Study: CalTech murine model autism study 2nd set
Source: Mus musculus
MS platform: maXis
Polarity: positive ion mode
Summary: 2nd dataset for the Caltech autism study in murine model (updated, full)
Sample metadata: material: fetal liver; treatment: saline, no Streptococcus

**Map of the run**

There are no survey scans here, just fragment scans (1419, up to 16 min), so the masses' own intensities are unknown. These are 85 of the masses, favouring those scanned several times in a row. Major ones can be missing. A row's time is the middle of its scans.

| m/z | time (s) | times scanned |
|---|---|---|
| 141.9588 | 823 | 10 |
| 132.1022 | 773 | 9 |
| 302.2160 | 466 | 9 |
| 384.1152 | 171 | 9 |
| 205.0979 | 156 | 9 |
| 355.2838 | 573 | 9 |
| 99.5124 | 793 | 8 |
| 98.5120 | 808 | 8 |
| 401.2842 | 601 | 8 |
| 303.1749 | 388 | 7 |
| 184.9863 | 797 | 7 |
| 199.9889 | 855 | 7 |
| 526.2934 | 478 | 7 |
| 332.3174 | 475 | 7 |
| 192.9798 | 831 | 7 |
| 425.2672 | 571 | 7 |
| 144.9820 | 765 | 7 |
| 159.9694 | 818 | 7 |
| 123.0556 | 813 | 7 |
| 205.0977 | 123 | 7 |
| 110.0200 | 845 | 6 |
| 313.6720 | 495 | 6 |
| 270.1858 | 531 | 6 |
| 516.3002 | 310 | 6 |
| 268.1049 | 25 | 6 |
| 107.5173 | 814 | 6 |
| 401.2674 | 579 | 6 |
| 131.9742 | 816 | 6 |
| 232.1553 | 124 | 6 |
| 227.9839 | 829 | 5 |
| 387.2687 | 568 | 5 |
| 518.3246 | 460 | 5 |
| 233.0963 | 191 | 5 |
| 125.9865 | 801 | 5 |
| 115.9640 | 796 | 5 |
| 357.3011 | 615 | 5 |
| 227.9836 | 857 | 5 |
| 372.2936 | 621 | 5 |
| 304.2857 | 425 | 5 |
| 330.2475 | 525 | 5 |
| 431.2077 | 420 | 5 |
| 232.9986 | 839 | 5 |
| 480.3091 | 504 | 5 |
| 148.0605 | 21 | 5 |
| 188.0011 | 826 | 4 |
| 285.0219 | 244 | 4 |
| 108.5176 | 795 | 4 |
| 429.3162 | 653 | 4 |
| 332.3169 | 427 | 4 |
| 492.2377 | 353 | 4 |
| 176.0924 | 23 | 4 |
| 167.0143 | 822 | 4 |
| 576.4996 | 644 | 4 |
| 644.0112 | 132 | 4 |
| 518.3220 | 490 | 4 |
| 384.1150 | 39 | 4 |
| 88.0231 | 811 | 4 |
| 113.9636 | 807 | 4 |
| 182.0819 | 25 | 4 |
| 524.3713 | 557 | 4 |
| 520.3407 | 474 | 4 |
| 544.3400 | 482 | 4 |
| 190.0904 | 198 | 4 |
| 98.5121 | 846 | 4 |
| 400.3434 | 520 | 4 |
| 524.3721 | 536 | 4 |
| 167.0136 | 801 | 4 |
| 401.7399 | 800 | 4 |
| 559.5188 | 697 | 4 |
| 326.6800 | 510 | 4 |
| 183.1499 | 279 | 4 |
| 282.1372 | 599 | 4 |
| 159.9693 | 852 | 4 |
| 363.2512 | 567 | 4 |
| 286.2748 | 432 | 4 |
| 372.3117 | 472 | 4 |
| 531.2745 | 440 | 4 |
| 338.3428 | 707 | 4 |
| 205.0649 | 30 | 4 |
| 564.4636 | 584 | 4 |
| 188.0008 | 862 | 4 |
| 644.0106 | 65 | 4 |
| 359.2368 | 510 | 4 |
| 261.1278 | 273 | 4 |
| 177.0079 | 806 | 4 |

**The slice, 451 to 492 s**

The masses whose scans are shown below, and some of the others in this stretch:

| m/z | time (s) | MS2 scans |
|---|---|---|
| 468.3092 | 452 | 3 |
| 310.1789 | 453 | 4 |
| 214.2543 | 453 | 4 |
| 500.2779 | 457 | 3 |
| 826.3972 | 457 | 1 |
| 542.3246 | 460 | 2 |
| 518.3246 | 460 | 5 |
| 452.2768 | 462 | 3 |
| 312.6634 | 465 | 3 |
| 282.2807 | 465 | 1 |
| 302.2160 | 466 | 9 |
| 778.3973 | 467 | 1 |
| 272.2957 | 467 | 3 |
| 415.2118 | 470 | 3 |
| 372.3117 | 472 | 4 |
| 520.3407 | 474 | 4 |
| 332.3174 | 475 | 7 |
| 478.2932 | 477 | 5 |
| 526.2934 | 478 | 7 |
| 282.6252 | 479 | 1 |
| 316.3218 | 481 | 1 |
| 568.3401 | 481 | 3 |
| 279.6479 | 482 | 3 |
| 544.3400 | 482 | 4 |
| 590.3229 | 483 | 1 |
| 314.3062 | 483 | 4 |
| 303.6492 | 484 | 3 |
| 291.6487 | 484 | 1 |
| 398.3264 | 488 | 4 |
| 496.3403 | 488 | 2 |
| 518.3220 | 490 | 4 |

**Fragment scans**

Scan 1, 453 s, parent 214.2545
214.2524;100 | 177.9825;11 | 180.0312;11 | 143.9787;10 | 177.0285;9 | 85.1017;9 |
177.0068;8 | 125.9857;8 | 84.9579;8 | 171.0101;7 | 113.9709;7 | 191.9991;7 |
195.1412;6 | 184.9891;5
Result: Tentative composition C14H32N+. A better scan would help confirm this.

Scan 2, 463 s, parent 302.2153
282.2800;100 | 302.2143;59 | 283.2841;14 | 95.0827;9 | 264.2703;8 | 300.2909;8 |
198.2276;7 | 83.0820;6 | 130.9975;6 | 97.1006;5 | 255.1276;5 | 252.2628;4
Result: Tentative composition C16H32NO2S+. A better scan would help confirm this. Much of the strong signal is not assigned to this ion.

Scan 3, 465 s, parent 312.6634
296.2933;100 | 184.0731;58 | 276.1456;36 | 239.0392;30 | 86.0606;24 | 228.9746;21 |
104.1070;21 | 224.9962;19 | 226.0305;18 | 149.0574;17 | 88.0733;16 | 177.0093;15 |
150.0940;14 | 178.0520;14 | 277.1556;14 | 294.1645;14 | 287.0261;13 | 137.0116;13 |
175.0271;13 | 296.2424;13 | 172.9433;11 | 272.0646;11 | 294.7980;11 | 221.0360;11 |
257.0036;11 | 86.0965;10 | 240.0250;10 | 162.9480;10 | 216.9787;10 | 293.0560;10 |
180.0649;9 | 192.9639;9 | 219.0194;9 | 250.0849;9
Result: Fragments with one fitting formula: 104.1070 C5H14NO+, 86.0965 C5H12N+, 86.0606 C4H8NO+. Possible markers: 104.1070 (choline).

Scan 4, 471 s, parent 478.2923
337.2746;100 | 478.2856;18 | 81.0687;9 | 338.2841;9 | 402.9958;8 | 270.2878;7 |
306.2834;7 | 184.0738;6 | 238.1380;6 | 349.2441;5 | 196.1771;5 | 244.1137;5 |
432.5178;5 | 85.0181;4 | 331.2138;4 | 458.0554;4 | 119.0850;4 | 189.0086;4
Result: Composition C23H45NO7P+; not identified further. Class: Glycerophospholipids.
Fragment ions: m/z 119.0850 C9H11+; m/z 184.0738 C5H15NO4P+; m/z 337.2746 C21H37O3+ (loss of C2H8NO4P); m/z 338.2841 C17H41NO3P+ (loss of C6H4O4)

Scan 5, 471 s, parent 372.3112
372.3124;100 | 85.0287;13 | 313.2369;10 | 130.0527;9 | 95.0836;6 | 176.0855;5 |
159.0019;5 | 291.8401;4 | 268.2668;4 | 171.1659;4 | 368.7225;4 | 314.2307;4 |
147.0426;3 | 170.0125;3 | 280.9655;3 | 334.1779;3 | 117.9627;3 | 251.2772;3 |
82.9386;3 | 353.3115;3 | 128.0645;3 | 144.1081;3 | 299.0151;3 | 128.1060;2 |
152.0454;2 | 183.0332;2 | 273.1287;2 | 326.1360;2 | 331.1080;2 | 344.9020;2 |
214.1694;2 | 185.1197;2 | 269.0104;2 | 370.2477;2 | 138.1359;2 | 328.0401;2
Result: Tentative composition C21H42NO4+.

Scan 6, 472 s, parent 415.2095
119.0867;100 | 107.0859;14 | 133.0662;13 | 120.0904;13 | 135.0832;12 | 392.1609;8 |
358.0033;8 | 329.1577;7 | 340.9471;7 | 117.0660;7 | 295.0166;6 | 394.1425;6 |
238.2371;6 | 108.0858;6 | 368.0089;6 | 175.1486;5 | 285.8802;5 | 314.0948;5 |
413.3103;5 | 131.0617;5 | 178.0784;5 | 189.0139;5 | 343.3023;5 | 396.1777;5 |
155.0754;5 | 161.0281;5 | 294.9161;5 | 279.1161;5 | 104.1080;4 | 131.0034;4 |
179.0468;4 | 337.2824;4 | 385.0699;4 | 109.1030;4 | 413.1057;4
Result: C24H31O6+; most likely C24H30O6 as [M+H]+. No structure assigned. A better scan would help confirm this.
Chance of each structure for C24H30O6 [M+H]+: Dimethyldibenzylidene sorbitol, Cc1ccc(C2OC3COC(c4ccc(C)c(C)c4)OC3C(C(O)CO)O2)cc1C, p=12%; CCc1ccc(C2OC3COC(c4ccc(CC)cc4)OC3C(C(O)CO)O2)cc1, p=5%; Cc1ccc(C2OC3COC(c4ccc(C)cc4C)OC3C(C(O)CO)O2)c(C)c1, p=3%; none of these, p=80%
Fragment ions: m/z 107.0859 C8H11+; m/z 119.0867 C9H11+; m/z 133.0662 C9H9O+; m/z 175.1486 C13H19+

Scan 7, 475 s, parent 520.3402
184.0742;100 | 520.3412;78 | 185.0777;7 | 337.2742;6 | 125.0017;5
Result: Probably LPC 18:2, C26H50NO7P, as [M+H]+.
Fragment ions: m/z 184.0742 C5H15NO4P+; m/z 337.2742 C21H37O3+ (loss of C5H14NO4P); m/z 520.3412 precursor

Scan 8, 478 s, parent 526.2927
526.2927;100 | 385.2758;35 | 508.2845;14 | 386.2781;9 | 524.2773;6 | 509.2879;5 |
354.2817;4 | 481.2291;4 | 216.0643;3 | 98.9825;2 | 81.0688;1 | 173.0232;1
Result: [M+H]+ of LPE 22:6, C27H44NO7P (rule-based lipid annotation). Double-bond position and branching are not determined.
Fragment ions: m/z 81.0688 C6H9+; m/z 354.2817 C24H36NO+ (loss of C3H9O6P); m/z 385.2758 C25H37O3+ (loss of C2H8NO4P); m/z 508.2845 C27H43NO6P+ (loss of H2O); m/z 526.2927 precursor

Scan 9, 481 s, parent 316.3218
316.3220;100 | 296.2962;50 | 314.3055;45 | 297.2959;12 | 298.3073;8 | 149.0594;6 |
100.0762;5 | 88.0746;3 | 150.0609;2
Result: Tentative composition C19H42NO2+.

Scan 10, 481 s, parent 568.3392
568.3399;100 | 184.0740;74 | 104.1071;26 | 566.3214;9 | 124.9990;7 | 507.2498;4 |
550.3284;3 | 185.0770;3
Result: lysophosphatidylcholine; LPC 22:6; C30H50NO7P; [M+H]+.
Fragment ions: m/z 104.1071 C5H14NO+; m/z 124.9990 C2H6O4P+; m/z 184.0740 C5H15NO4P+; m/z 550.3284 C30H49NO6P+ (loss of H2O); m/z 568.3399 precursor

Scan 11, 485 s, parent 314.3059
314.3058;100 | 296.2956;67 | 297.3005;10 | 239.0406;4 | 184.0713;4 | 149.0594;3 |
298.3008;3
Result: Tentative composition C19H40NO2+. A better scan would help confirm this.
Fragment ions: m/z 296.2956 C19H38NO+ (loss of H2O); m/z 314.3058 precursor

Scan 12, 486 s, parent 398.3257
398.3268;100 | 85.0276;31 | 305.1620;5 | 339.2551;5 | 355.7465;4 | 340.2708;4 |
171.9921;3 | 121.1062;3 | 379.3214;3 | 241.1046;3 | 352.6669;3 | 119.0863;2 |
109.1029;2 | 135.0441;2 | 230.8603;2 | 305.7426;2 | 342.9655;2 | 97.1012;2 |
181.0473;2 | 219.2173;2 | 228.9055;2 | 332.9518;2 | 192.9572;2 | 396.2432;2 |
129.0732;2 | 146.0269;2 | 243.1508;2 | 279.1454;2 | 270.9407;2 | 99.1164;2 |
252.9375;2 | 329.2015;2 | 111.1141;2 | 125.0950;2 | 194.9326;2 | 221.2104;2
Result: Tentative composition C23H44NO4+. Class: Fatty Acyls.
Fragment ions: m/z 85.0276 C4H5O2+; m/z 97.1012 C7H13+; m/z 99.1164 C7H15+; m/z 119.0863 C9H11+; m/z 135.0441 C8H7O2+; m/z 339.2551 C20H35O4+ (loss of C3H9N); m/z 398.3268 precursor

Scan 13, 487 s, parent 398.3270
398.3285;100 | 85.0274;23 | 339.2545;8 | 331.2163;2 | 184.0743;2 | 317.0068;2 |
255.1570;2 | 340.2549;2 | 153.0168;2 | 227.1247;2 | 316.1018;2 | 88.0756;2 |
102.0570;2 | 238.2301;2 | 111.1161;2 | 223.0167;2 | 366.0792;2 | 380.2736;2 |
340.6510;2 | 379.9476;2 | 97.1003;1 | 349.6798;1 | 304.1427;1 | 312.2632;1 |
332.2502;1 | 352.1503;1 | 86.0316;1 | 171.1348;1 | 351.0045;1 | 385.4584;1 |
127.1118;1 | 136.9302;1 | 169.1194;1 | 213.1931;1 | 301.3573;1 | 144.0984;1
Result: Composition C23H44NO4+; not identified further. Class: Fatty Acyls.
Fragment ions: m/z 85.0274 C4H5O2+; m/z 88.0756 C4H10NO+; m/z 97.1003 C7H13+; m/z 111.1161 C8H15+; m/z 127.1118 C8H15O+; m/z 339.2545 C20H35O4+ (loss of C3H9N); m/z 398.3285 precursor

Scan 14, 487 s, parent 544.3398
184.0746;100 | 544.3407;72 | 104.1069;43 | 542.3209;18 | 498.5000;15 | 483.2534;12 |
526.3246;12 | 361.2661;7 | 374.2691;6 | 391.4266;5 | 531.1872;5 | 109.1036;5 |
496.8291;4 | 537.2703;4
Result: LPC 20:4, C28H50NO7P, [M+H]+; lysophosphatidylcholine by its class-specific fragments.
Fragment ions: m/z 104.1069 C5H14NO+; m/z 374.2691 C23H36NO3+; m/z 544.3407 precursor

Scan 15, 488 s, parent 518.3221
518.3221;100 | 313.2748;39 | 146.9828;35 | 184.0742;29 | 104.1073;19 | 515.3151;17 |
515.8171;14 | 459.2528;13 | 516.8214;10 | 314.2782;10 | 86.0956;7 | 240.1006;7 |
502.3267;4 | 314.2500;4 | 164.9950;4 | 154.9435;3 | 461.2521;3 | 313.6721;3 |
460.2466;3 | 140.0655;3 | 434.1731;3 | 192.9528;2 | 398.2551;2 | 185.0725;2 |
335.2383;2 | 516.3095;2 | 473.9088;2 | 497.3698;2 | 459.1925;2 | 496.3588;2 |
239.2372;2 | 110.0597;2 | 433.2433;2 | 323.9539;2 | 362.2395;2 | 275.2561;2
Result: Lipid LPC 16:0 (C24H50NO7P, [M+Na]+); chains and positions are not fixed.
Fragment ions: m/z 86.0956 C5H12N+; m/z 104.1073 C5H14NO+; m/z 110.0597 C6H8NO+; m/z 146.9828 C2H5NaO4P+; m/z 239.2372 C16H31O+; m/z 313.2748 C19H37O3+; m/z 314.2500 C21H32NO+; m/z 460.2466 C20H40NNaO7P+ (loss of C4H10); m/z 518.3221 precursor

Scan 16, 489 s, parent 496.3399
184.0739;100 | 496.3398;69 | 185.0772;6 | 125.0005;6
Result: Comes out with scan 15, and together they fit one molecule, C24H50NO7P, as [M+Na]+ there and [M+H]+ here. The ion is then C24H51NO7P+.
Fragment ions: m/z 125.0005 C2H6O4P+; m/z 184.0739 C5H15NO4P+; m/z 496.3398 precursor

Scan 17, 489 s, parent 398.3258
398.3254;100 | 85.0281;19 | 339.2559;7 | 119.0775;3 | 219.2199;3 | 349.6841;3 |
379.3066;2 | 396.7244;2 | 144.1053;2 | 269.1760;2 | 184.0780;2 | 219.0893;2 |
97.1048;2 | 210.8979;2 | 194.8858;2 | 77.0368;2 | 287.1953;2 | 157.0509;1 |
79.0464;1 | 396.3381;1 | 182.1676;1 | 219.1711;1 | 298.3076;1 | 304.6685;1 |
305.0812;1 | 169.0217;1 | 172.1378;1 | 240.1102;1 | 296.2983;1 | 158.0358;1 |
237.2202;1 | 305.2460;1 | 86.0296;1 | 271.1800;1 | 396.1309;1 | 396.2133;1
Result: Composition C23H44NO4+; not identified further. Class: Fatty Acyls.
Fragment ions: m/z 85.0281 C4H5O2+; m/z 157.0509 C7H9O4+; m/z 237.2202 C16H29O+ (loss of C7H15NO3); m/z 269.1760 C15H25O4+ (loss of C8H19N); m/z 305.2460 C20H33O2+; m/z 339.2559 C20H35O4+ (loss of C3H9N); m/z 379.3066 C23H41NO3+•; m/z 398.3254 precursor

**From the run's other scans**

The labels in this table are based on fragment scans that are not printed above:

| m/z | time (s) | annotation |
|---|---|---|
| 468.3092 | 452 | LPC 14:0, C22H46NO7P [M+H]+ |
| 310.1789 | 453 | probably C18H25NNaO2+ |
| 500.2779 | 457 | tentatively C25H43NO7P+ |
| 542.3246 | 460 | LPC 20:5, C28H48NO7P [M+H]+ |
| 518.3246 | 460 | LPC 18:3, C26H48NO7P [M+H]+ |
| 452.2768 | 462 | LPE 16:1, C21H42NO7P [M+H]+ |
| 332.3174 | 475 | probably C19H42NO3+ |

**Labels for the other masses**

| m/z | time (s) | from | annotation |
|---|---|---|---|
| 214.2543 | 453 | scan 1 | tentatively C14H32N+ |
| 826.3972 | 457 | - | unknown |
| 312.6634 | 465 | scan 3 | unknown |
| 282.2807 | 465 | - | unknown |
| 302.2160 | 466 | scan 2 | tentatively C16H32NO2S+ (the spectrum may be mixed) |
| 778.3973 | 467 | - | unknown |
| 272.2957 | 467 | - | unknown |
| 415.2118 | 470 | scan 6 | probably C24H30O6 [M+H]+ |
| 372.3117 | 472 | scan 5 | tentatively C21H42NO4+ |
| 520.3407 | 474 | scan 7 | likely LPC 18:2, C26H50NO7P [M+H]+ |
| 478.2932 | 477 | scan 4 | C23H45NO7P+ |
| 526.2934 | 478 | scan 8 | LPE 22:6, C27H44NO7P [M+H]+ |
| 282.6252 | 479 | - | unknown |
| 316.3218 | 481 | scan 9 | tentatively C19H42NO2+ |
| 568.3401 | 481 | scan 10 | LPC 22:6, C30H50NO7P [M+H]+ |
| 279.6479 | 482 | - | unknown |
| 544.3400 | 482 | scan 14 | LPC 20:4, C28H50NO7P [M+H]+ |
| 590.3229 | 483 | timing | probably [M+Na]+ of the molecule that gives 568.3401 (LPC 22:6) |
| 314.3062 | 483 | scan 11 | tentatively C19H40NO2+ |
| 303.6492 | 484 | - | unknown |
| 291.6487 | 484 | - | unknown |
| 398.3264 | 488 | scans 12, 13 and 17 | tentatively C23H44NO4+ |
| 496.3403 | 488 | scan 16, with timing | probably [M+H]+ of the molecule that gives 518.3220 (LPC 16:0) |
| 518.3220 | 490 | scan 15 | LPC 16:0, C24H50NO7P [M+Na]+ |

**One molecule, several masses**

- At 481 s, 2 masses probably come from one molecule, LPC 22:6 (C30H50NO7P): 568.3401 [M+H]+ and 590.3229 [M+Na]+.
- At 490 s, 2 masses probably come from one molecule, LPC 16:0 (C24H50NO7P): 518.3220 [M+Na]+ and 496.3403 [M+H]+.